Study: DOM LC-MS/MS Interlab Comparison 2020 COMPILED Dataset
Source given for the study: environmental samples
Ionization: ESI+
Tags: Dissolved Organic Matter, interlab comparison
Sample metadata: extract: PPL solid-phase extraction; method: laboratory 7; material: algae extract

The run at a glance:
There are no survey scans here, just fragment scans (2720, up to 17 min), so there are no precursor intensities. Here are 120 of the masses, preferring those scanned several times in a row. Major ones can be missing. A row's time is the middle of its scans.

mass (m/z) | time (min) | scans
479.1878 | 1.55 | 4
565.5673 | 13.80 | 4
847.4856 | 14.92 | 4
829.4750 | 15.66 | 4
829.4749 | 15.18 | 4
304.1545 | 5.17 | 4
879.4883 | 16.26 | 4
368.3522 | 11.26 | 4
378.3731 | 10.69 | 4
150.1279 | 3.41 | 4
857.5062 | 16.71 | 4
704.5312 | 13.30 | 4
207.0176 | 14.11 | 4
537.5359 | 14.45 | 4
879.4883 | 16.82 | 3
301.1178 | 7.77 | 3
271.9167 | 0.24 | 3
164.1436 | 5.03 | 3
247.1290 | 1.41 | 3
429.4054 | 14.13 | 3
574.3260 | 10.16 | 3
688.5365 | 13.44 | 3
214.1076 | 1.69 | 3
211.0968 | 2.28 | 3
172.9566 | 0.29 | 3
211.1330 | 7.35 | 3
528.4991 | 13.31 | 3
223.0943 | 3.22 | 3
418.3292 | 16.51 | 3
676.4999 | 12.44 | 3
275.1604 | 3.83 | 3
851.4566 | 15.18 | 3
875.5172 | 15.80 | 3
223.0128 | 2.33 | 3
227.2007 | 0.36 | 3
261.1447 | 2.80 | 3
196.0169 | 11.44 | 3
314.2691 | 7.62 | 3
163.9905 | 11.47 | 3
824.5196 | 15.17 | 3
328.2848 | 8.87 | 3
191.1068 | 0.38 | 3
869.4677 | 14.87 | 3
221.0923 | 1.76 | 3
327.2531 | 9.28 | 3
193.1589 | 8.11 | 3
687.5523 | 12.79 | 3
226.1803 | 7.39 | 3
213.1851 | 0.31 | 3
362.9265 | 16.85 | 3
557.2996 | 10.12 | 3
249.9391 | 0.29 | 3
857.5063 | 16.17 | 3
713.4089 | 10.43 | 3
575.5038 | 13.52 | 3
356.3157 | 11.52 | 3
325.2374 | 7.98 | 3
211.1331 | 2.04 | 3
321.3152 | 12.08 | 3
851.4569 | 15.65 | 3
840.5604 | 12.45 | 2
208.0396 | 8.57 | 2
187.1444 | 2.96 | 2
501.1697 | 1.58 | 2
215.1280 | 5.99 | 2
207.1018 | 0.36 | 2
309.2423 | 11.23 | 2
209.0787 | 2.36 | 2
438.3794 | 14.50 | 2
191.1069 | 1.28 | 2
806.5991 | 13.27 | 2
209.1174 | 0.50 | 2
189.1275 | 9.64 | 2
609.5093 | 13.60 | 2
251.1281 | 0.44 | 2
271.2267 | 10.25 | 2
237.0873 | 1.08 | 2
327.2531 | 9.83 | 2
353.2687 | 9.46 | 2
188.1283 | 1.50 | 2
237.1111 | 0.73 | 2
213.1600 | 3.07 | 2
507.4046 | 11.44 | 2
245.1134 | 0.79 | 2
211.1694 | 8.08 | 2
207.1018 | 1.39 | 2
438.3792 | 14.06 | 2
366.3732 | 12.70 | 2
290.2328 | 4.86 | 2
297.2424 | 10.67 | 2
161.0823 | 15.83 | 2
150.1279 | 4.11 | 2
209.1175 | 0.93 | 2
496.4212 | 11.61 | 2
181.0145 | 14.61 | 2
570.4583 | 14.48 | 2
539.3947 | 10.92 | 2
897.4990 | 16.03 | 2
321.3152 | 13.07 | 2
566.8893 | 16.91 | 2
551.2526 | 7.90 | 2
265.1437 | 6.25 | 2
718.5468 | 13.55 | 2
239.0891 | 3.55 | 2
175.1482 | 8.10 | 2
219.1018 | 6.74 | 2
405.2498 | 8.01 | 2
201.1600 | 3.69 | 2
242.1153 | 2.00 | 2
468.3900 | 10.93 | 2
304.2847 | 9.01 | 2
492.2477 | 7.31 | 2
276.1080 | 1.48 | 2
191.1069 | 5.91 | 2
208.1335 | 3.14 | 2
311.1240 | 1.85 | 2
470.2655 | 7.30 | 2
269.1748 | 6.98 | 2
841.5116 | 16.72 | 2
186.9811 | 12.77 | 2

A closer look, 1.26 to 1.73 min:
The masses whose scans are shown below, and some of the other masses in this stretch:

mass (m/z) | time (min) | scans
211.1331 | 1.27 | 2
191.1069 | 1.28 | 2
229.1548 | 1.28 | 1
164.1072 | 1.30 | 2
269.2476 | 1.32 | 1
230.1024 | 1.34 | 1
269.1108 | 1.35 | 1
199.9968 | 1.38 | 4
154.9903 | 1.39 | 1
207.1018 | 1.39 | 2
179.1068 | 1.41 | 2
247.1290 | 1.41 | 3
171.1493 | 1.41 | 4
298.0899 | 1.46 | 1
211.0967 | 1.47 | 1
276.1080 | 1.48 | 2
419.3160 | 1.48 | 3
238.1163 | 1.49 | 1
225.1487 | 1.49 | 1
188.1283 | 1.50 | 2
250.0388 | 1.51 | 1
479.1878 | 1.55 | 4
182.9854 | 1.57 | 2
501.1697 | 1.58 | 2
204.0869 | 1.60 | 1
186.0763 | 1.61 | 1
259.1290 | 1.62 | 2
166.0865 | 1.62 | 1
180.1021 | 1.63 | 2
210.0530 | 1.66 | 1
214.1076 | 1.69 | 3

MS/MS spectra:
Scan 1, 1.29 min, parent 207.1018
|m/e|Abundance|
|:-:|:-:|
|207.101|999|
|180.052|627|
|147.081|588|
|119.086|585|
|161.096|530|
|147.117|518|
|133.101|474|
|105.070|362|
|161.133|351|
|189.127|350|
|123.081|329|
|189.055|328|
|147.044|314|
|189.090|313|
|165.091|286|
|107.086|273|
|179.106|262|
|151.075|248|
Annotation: Ion formula C12H15O3+; adduct and structure open.
Peak formulas, by exact mass:
  207.101 = C12H15O3+ precursor
  179.106 = C11H15O2+ loss of CO
  165.091 = C10H13O2+ loss of C2H2O
  161.096 = C11H13O+ loss of CH2O2
  151.075 = C9H11O2+ loss of C3H4O
  147.081 = C10H11O+ loss of C2H4O2
  147.044 = C9H7O2+ loss of C3H8O
  133.101 = C10H13+ loss of C2H2O3
  123.081 = C8H11O+ loss of C4H4O2
  119.086 = C9H11+ loss of C3H4O3
  107.086 = C8H11+ loss of C4H4O3
  105.070 = C8H9+ loss of C4H6O3

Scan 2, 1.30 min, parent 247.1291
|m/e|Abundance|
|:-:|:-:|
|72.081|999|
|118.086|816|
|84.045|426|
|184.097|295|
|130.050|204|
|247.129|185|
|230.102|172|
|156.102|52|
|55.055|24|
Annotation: Likely gamma-glutamylvaline, CC(C)C(NC(=O)CCC(N)C(=O)O)C(=O)O (C10H18N2O5, [M+H]+). Class: Carboxylic acids and derivatives.
Peak formulas, by exact mass:
  247.129 = C10H19N2O5+ precursor
  230.102 = C10H16NO5+ loss of NH3
  184.097 = C9H14NO3+ loss of CH5NO2
  156.102 = C8H14NO2+ loss of C2H5NO3
  130.050 = C5H8NO3+ (piece *C(=O)CCC(N)C(=O)O)
  118.086 = C5H12NO2+ (piece *NC(C(=O)O)C(C)C)
  84.045 = C4H6NO+ loss of C6H13NO4
  72.081 = C4H10N+ valine immonium
Possible structures for C10H18N2O5 [M+H]+ (probability):
  gamma-glutamylvaline, CC(C)C(NC(=O)CCC(N)C(=O)O)C(=O)O (0.71)
  2-amino-5-[[(1S)-1-carboxybutyl]amino]-5-oxopentanoic acid, CCCC(NC(=O)CCC(N)C(=O)O)C(=O)O (0.04)
  something else (0.25)

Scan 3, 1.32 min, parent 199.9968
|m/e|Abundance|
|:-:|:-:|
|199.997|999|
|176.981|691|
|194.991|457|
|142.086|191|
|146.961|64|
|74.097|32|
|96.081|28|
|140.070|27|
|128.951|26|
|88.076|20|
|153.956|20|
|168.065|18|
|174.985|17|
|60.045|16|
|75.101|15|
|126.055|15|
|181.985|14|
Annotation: Reads as inorganic or metal-containing ion.

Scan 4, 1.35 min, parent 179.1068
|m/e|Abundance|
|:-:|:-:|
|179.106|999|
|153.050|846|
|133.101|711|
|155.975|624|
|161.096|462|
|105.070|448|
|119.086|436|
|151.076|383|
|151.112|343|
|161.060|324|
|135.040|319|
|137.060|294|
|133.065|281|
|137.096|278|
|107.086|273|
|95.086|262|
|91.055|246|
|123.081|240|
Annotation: Ion formula C11H15O2+; adduct and structure open.
Peak formulas, by exact mass:
  179.106 = C11H15O2+ precursor
  161.096 = C11H13O+ loss of H2O
  151.112 = C10H15O+ loss of CO
  151.076 = C9H11O2+ loss of C2H4
  137.096 = C9H13O+ loss of C2H2O
  137.060 = C8H9O2+ loss of C3H6
  133.101 = C10H13+ loss of CH2O2
  133.065 = C9H9O+ loss of C2H6O
  123.081 = C8H11O+ loss of C3H4O
  119.086 = C9H11+ loss of C2H4O2
  107.086 = C8H11+ loss of C3H4O2
  105.070 = C8H9+ loss of C3H6O2
  95.086 = C7H11+ loss of C4H4O2
  91.055 = C7H7+ loss of C4H8O2

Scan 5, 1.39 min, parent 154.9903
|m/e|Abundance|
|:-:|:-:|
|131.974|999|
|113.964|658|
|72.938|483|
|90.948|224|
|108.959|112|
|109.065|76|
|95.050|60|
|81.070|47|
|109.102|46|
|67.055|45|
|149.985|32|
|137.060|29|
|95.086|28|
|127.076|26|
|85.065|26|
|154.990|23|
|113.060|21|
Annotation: Reads as inorganic or metal-containing ion.

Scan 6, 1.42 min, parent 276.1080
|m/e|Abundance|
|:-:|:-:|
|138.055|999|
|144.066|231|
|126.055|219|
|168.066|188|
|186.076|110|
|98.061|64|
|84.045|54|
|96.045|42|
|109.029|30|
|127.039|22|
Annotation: Ion formula C11H18NO7+; adduct and structure open. Class: Organooxygen compounds.
Peak formulas, by exact mass:
  186.076 = C8H12NO4+ loss of C3H6O3
  168.066 = C8H10NO3+ loss of C3H8O4
  144.066 = C6H10NO3+ loss of C5H8O4
  138.055 = C7H8NO2+ loss of C4H10O5
  126.055 = C6H8NO2+ loss of C5H10O5
  98.061 = C5H8NO+ loss of C6H10O6
  96.045 = C5H6NO+ loss of C6H12O6
  84.045 = C4H6NO+ loss of C7H12O6

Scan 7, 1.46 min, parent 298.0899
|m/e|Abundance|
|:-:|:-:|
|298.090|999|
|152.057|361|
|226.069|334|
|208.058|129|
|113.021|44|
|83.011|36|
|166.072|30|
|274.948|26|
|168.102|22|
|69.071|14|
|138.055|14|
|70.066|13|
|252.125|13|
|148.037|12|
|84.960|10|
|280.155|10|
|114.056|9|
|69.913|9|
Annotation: C11H17NNaO7+; most likely C11H17NO7 as [M+Na]+. No structure assigned. This scan alone may not settle the call.
Peak formulas, by exact mass:
  298.090 = C11H17NNaO7+ precursor
  226.069 = C8H13NNaO5+ loss of C3H4O2
  208.058 = C8H11NNaO4+ loss of C3H6O3
  168.102 = C9H14NO2+ loss of C2H3NaO5
  166.072 = C5H12NO5+ loss of C6H5NaO2
  113.021 = C3H6NaO3+ loss of C8H11NO4
  83.011 = C2H4NaO2+

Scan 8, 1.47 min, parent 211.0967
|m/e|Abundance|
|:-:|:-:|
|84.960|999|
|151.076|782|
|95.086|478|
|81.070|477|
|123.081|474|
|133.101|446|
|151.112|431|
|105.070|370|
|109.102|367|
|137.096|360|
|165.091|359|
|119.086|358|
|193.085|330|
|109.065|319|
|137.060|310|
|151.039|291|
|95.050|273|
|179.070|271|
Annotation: Neutral losses: CH4O to 179.070, CH2O2 to 165.091, C2H4O2 to 151.076, C2H2O3 to 137.096. Fragments with one fitting formula: 151.112 C10H15O+, 137.096 C9H13O+, 137.060 C8H9O2+, 133.101 C10H13+, 123.081 C8H11O+, 119.086 C9H11+, 109.102 C8H13+, 109.065 C7H9O+, 105.070 C8H9+, 95.086 C7H11+, 95.050 C6H7O+, 81.070 C6H9+. Formula: undetermined. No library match.

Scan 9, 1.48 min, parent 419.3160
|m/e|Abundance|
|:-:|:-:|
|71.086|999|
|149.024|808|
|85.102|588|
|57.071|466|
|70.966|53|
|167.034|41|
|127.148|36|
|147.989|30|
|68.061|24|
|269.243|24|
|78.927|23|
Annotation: C26H43O4+; most likely C26H42O4 as [M+H]+. No structure assigned. Class: Benzene and substituted derivatives.
Peak formulas, by exact mass:
  167.034 = C8H7O4+
  149.024 = C8H5O3+
  85.102 = C6H13+
  71.086 = C5H11+
  57.071 = C4H9+

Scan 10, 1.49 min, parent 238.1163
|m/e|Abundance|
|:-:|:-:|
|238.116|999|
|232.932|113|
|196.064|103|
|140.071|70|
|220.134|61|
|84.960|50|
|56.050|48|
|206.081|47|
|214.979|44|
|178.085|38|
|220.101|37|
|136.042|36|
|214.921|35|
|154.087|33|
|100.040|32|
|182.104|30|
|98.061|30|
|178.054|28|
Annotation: Fragments with one fitting formula: 154.087 C8H12NO2+, 140.071 C7H10NO2+, 100.040 C4H6NO2+, 98.061 C5H8NO+. Formula: undetermined. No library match.

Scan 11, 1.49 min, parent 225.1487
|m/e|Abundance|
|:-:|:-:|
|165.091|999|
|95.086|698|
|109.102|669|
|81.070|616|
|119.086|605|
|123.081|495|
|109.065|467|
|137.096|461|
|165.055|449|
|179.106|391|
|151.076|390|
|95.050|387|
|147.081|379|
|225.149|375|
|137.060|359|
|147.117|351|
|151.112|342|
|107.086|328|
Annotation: C13H21O3+; most likely C13H20O3 as [M+H]+. No structure assigned.
Peak formulas, by exact mass:
  225.149 = C13H21O3+ precursor
  165.091 = C10H13O2+ loss of C3H8O
  151.112 = C10H15O+ loss of C3H6O2
  151.076 = C9H11O2+ loss of C4H10O
  147.117 = C11H15+ loss of C2H6O3
  147.081 = C10H11O+
  137.096 = C9H13O+ loss of C4H8O2
  137.060 = C8H9O2+ loss of C5H12O
  123.081 = C8H11O+ loss of C5H10O2
  119.086 = C9H11+ loss of C4H10O3
  109.102 = C8H13+ loss of C5H8O3
  109.065 = C7H9O+ loss of C6H12O2
  107.086 = C8H11+ loss of C5H10O3
  95.086 = C7H11+ loss of C6H10O3
  95.050 = C6H7O+ loss of C7H14O2
  81.070 = C6H9+ loss of C7H12O3

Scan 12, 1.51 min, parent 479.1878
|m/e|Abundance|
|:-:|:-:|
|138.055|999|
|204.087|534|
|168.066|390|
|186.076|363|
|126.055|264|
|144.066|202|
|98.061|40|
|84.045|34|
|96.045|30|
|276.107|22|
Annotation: [M+H-H2O]+ of C19H32N2O13; probably (NAG)(NAM)-None, CC(=O)NC1C(OC2C(CO)OC(O)C(NC(C)=O)C2OC(C)C(=O)O)OC(CO)C(O)C1O or a near isomer. Class: Organooxygen compounds.
Peak formulas, by exact mass:
  204.087 = C8H14NO5+
  186.076 = C8H12NO4+
  168.066 = C8H10NO3+
  144.066 = C6H10NO3+
  138.055 = C7H8NO2+
  126.055 = C6H8NO2+
  98.061 = C5H8NO+
Possible structures (probability):
  (NAG)(NAM)-None, CC(=O)NC1C(OC2C(CO)OC(O)C(NC(C)=O)C2OC(C)C(=O)O)OC(CO)C(O)C1O as [M+H-H2O]+ (0.48)
  (NAG)(anNAM)-None, CC(=O)NC1C(OC2C3COC(O3)C(NC(C)=O)C2OC(C)C(=O)O)OC(CO)C(O)C1O as [M+H]+ (0.07)
  beta-MurNAc-(1->4)-GlcpNAc, CC(=O)NC1C(O)OC(CO)C(OC2OC(CO)C(O)C(OC(C)C(=O)O)C2NC(C)=O)C1O as [M+H-H2O]+ (0.07)
  CC(=O)NC1C(OC(=O)C(C)OC2C(O)C(CO)OC(O)C2NC(C)=O)OC(CO)C(O)C1O as [M+H-H2O]+ (0.03)
  something else (0.35)

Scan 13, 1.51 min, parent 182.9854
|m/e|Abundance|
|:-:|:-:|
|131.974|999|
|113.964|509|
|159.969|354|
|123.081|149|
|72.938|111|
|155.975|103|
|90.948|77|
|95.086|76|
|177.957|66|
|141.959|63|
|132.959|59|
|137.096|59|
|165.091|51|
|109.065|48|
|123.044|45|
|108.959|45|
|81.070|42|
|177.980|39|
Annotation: Reads as iron adduct ion (FeC5H7N2O2+). This scan alone may not settle the call.

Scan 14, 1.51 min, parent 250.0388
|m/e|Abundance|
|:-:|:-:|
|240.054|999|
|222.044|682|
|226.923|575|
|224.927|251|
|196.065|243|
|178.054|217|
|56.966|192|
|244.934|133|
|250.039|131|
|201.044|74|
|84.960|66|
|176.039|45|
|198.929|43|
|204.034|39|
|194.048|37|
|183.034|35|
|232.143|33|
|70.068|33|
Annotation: Reads as calcium adduct ion (CaC10H12NO4+).

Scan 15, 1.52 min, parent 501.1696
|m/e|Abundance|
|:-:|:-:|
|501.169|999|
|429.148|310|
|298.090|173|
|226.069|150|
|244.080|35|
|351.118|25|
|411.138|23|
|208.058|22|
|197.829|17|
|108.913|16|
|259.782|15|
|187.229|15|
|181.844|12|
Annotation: Likely (NAG)(anNAM)-None, CC(=O)NC1C(OC2C3COC(O3)C(NC(C)=O)C2OC(C)C(=O)O)OC(CO)C(O)C1O (C19H30N2O12, [M+Na]+).
Peak formulas, by exact mass:
  501.169 = C19H30N2NaO12+ precursor
  429.148 = C16H26N2NaO10+ loss of C3H4O2
  411.138 = C16H24N2NaO9+ loss of C3H6O3
  351.118 = C14H20N2NaO7+ loss of C5H10O5
  244.080 = C8H15NNaO6+
  226.069 = C8H13NNaO5+
  208.058 = C8H11NNaO4+
Possible structures for C19H30N2O12 [M+Na]+ (probability):
  (NAG)(anNAM)-None, CC(=O)NC1C(OC2C3COC(O3)C(NC(C)=O)C2OC(C)C(=O)O)OC(CO)C(O)C1O (0.77)
  something else (0.23)

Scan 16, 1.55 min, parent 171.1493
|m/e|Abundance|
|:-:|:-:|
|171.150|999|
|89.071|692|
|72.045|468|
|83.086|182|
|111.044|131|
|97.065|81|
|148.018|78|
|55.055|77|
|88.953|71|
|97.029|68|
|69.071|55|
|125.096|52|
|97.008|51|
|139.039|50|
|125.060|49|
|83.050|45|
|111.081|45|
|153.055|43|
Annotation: C9H19N2O+; most likely C9H18N2O as [M+H]+. No structure assigned.
Peak formulas, by exact mass:
  171.150 = C9H19N2O+ precursor
  125.096 = C8H13O+ loss of CH6N2
  111.081 = C7H11O+ loss of C2H8N2
  97.065 = C6H9O+ loss of C3H10N2
  89.071 = C3H9N2O+ loss of C6H10
  83.086 = C6H11+ loss of C3H8N2O
  83.050 = C5H7O+ loss of C4H12N2
  72.045 = C3H6NO+ loss of C6H13N
  69.071 = C5H9+ loss of C4H10N2O
  55.055 = C4H7+ loss of C5H12N2O
Possible structures for C9H18N2O [M+H]+ (probability):
  3-Cyclohexyl-1,1-dimethylurea, CN(C)C(=O)NC1CCCCC1 (0.33)
  something else (0.67)

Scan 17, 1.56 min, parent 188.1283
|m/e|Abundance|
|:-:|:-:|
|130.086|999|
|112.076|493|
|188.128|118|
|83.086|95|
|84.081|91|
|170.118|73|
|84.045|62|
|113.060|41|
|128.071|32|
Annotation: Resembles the [M+H]+ spectrum of 1-Acetylpiperidine-4-carboxylic acid (CC(=O)N1CCC(C(=O)O)CC1, m/z 172.0968); the precursor differs by +CH4. (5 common, 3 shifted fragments) Ion C9H18NO3+, neutral C9H17NO3. The formula is firmer than the structure.
Peak formulas, by exact mass:
  188.128 = C9H18NO3+ precursor
  170.118 = C9H16NO2+ loss of H2O
  130.086 = C6H12NO2+ loss of C3H6O
  112.076 = C6H10NO+ loss of C3H8O2
  84.081 = C5H10N+ loss of C4H8O3
  84.045 = C4H6NO+ loss of C5H12O2
  83.086 = C6H11+ loss of C3H7NO3

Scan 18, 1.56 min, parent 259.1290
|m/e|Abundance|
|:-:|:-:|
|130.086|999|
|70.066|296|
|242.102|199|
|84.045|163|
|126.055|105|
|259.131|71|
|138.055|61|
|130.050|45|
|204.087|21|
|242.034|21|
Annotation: C11H19N2O5+; most likely C11H18N2O5 as [M+H]+. No structure assigned. Class: Carboxylic acids and derivatives.
Peak formulas, by exact mass:
  259.131 = C11H19N2O5+ precursor
  242.102 = C11H16NO5+ loss of NH3
  138.055 = C7H8NO2+ loss of C4H11NO3
  130.086 = C6H12NO2+ loss of C5H7NO3
  130.050 = C5H8NO3+ loss of C6H11NO2
  126.055 = C6H8NO2+ loss of C5H11NO3
  84.045 = C4H6NO+ loss of C7H13NO4
  70.066 = C4H8N+ loss of C7H11NO5
Possible structures for C11H18N2O5 [M+H]+ (probability):
  COC(=O)C1CCCN1C(=O)CCC(N)C(=O)O (in silico) (0.14)
  something else (0.86)

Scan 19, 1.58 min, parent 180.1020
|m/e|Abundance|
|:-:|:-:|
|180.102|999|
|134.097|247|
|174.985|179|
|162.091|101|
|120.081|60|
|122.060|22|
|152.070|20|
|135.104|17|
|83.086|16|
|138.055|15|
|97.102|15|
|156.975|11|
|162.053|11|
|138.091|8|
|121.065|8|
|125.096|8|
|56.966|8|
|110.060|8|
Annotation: C10H14NO2+; most likely C10H13NO2 as [M+H]+. No structure assigned.
Peak formulas, by exact mass:
  180.102 = C10H14NO2+ precursor
  162.091 = C10H12NO+ loss of H2O
  138.055 = C7H8NO2+ loss of C3H6
  134.097 = C9H12N+ loss of CH2O2
  122.060 = C7H8NO+ loss of C3H6O
  120.081 = C8H10N+ loss of C2H4O2
  97.102 = C7H13+ loss of C3HNO2
  83.086 = C6H11+ loss of C4H3NO2
Possible structures for C10H13NO2 [M+H]+ (probability):
  N-Methylphenylalanine, CNC(Cc1ccccc1)C(=O)O (0.44)
  something else (0.56)

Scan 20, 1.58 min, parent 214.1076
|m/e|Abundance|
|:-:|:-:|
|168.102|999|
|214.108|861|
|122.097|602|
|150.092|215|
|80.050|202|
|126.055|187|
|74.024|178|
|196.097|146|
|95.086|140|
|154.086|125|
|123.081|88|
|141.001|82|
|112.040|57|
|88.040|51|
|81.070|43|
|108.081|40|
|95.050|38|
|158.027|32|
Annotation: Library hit: kainic acid; C10H15NO4; [M+H]+; C(=O)(O)CC1C(C(=C)C)CNC1C(=O)O. Isomers are not excluded. Belongs to Organic acids and derivatives / Carboxylic acids and derivatives.
Peak formulas, by exact mass:
  214.108 = C10H16NO4+ precursor
  196.097 = C10H14NO3+ loss of H2O
  168.102 = C9H14NO2+ loss of CH2O2
  154.086 = C8H12NO2+ (piece *C1C(C(=C)C)CNC1C(=O)O)
  150.092 = C9H12NO+ loss of CH2O2 + H2O
  126.055 = C6H8NO2+ loss of C4H8O2
  123.081 = C8H11O+ loss of C2H5NO3
  122.097 = C8H12N+ loss of C2H4O4
  112.040 = C5H6NO2+ loss of C5H10O2
  108.081 = C7H10N+ loss of C3H6O4
  95.086 = C7H11+ loss of C3H5NO4
  88.040 = C3H6NO2+ loss of C7H10O2
  81.070 = C6H9+ loss of C4H7NO4
  80.050 = C5H6N+ loss of C5H10O4
  74.024 = C2H4NO2+ loss of C8H12O2

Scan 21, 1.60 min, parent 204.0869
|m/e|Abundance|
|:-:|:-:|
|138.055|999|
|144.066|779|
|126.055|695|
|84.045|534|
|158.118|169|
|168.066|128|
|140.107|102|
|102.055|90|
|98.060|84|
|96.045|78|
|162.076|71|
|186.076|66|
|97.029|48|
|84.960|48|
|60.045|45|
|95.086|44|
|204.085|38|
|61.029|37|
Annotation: Ion formula C8H14NO5+; adduct and structure open.
Peak formulas, by exact mass:
  204.085 = C8H14NO5+ precursor
  186.076 = C8H12NO4+ loss of H2O
  168.066 = C8H10NO3+ loss of 2 H2O
  162.076 = C6H12NO4+ loss of C2H2O
  144.066 = C6H10NO3+ loss of C2H4O2
  138.055 = C7H8NO2+
  126.055 = C6H8NO2+ loss of C2H6O3
  102.055 = C4H8NO2+ loss of C4H6O3
  98.060 = C5H8NO+ loss of C3H6O4
  97.029 = C5H5O2+ loss of C3H9NO3
  96.045 = C5H6NO+ loss of C3H8O4
  95.086 = C7H11+ loss of CH3NO5
  84.045 = C4H6NO+ loss of C4H8O4
  60.045 = C2H6NO+ loss of C6H8O4

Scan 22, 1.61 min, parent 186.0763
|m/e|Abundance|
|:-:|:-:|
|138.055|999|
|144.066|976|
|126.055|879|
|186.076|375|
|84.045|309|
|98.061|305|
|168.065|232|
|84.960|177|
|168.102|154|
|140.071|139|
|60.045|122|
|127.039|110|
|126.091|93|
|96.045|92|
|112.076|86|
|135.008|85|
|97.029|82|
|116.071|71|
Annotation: Ion formula C8H12NO4+; adduct and structure open.
Peak formulas, by exact mass:
  186.076 = C8H12NO4+ precursor
  168.065 = C8H10NO3+ loss of H2O
  144.066 = C6H10NO3+ loss of C2H2O
  140.071 = C7H10NO2+ loss of CH2O2
  138.055 = C7H8NO2+ loss of CH4O2
  127.039 = C6H7O3+ loss of C2H5NO
  126.055 = C6H8NO2+ loss of C2H4O2
  116.071 = C5H10NO2+ loss of C3H2O2
  112.076 = C6H10NO+ loss of C2H2O3
  98.061 = C5H8NO+ loss of C3H4O3
  97.029 = C5H5O2+ loss of C3H7NO2
  96.045 = C5H6NO+ loss of C3H6O3
  84.045 = C4H6NO+ loss of C4H6O3
  60.045 = C2H6NO+ loss of C6H6O3

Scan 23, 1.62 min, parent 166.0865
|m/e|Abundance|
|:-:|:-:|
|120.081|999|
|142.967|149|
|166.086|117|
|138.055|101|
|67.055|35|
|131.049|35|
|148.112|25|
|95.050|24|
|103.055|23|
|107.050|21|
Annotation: Ion formula C9H12NO2+; adduct and structure open.
Peak formulas, by exact mass:
  166.086 = C9H12NO2+ precursor
  138.055 = C7H8NO2+ loss of C2H4
  120.081 = C8H10N+ loss of CH2O2

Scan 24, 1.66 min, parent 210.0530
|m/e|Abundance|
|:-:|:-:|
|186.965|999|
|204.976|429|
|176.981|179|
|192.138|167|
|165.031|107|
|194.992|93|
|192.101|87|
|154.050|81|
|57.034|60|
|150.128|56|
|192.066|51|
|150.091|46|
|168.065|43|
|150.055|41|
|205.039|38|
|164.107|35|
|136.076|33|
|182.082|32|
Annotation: Neutral losses: CH3NO to 165.031. Formula: undetermined. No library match.

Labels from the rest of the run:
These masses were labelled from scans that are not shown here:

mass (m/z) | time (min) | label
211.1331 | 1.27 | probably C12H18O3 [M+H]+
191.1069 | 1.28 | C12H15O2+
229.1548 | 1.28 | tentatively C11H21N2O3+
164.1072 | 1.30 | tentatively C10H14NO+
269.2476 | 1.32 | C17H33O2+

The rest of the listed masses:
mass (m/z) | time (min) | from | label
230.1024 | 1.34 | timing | probably [M+H-NH3]+ of the molecule that gives 247.1290 (likely gamma-glutamylvaline)
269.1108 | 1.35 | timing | probably [M+Na]+ of the molecule that gives 247.1290 (likely gamma-glutamylvaline)
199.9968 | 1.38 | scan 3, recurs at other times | probably an inorganic or metal-containing ion (perhaps background, or a peak's tail)
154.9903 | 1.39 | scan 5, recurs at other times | probably an inorganic or metal-containing ion (perhaps background, or a peak's tail)
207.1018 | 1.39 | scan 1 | C12H15O3+
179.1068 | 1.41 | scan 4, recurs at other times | C11H15O2+ (perhaps background, or a peak's tail)
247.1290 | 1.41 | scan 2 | likely gamma-glutamylvaline, C10H18N2O5 [M+H]+
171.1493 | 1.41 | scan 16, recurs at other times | probably C9H18N2O [M+H]+ (perhaps background, or a peak's tail)
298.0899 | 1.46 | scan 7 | probably C11H17NO7 [M+Na]+
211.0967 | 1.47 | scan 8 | not assigned
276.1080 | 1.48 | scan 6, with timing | probably [M+H]+ of the molecule that gives 298.0899 (C11H17NO7)
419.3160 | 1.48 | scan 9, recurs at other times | probably C26H42O4 [M+H]+ (perhaps background, or a peak's tail)
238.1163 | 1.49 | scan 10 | not assigned
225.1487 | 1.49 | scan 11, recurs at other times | probably C13H20O3 [M+H]+ (perhaps background, or a peak's tail)
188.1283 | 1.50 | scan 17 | probably C9H17NO3 [M+H]+
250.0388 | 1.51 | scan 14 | probably a calcium adduct ion
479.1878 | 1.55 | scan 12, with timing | likely (NAG)(NAM)-None or an isomer, C19H32N2O13 [M+H-H2O]+, though it may just be [M+H]+ of the molecule that gives 501.1697 (likely (NAG)(anNAM)-None)
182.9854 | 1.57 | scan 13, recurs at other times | probably an iron adduct ion (perhaps background, or a peak's tail)
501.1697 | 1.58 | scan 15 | likely (NAG)(anNAM)-None, C19H30N2O12 [M+Na]+
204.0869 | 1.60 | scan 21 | C8H14NO5+
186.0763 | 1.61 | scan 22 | C8H12NO4+
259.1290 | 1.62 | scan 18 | probably C11H18N2O5 [M+H]+
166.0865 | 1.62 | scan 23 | C9H12NO2+
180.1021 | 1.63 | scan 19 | probably C10H13NO2 [M+H]+
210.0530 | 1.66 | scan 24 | not assigned
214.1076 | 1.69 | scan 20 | putatively kainic acid, C10H15NO4 [M+H]+

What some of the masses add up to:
- At 1.41 min, 3 masses probably come from one molecule, likely gamma-glutamylvaline (C10H18N2O5): 247.1290 [M+H]+, 269.1108 [M+Na]+ and 230.1024 [M+H-NH3]+.
- At 1.46 min, 2 masses probably come from one molecule, C11H17NO7: 298.0899 [M+Na]+ and 276.1080 [M+H]+.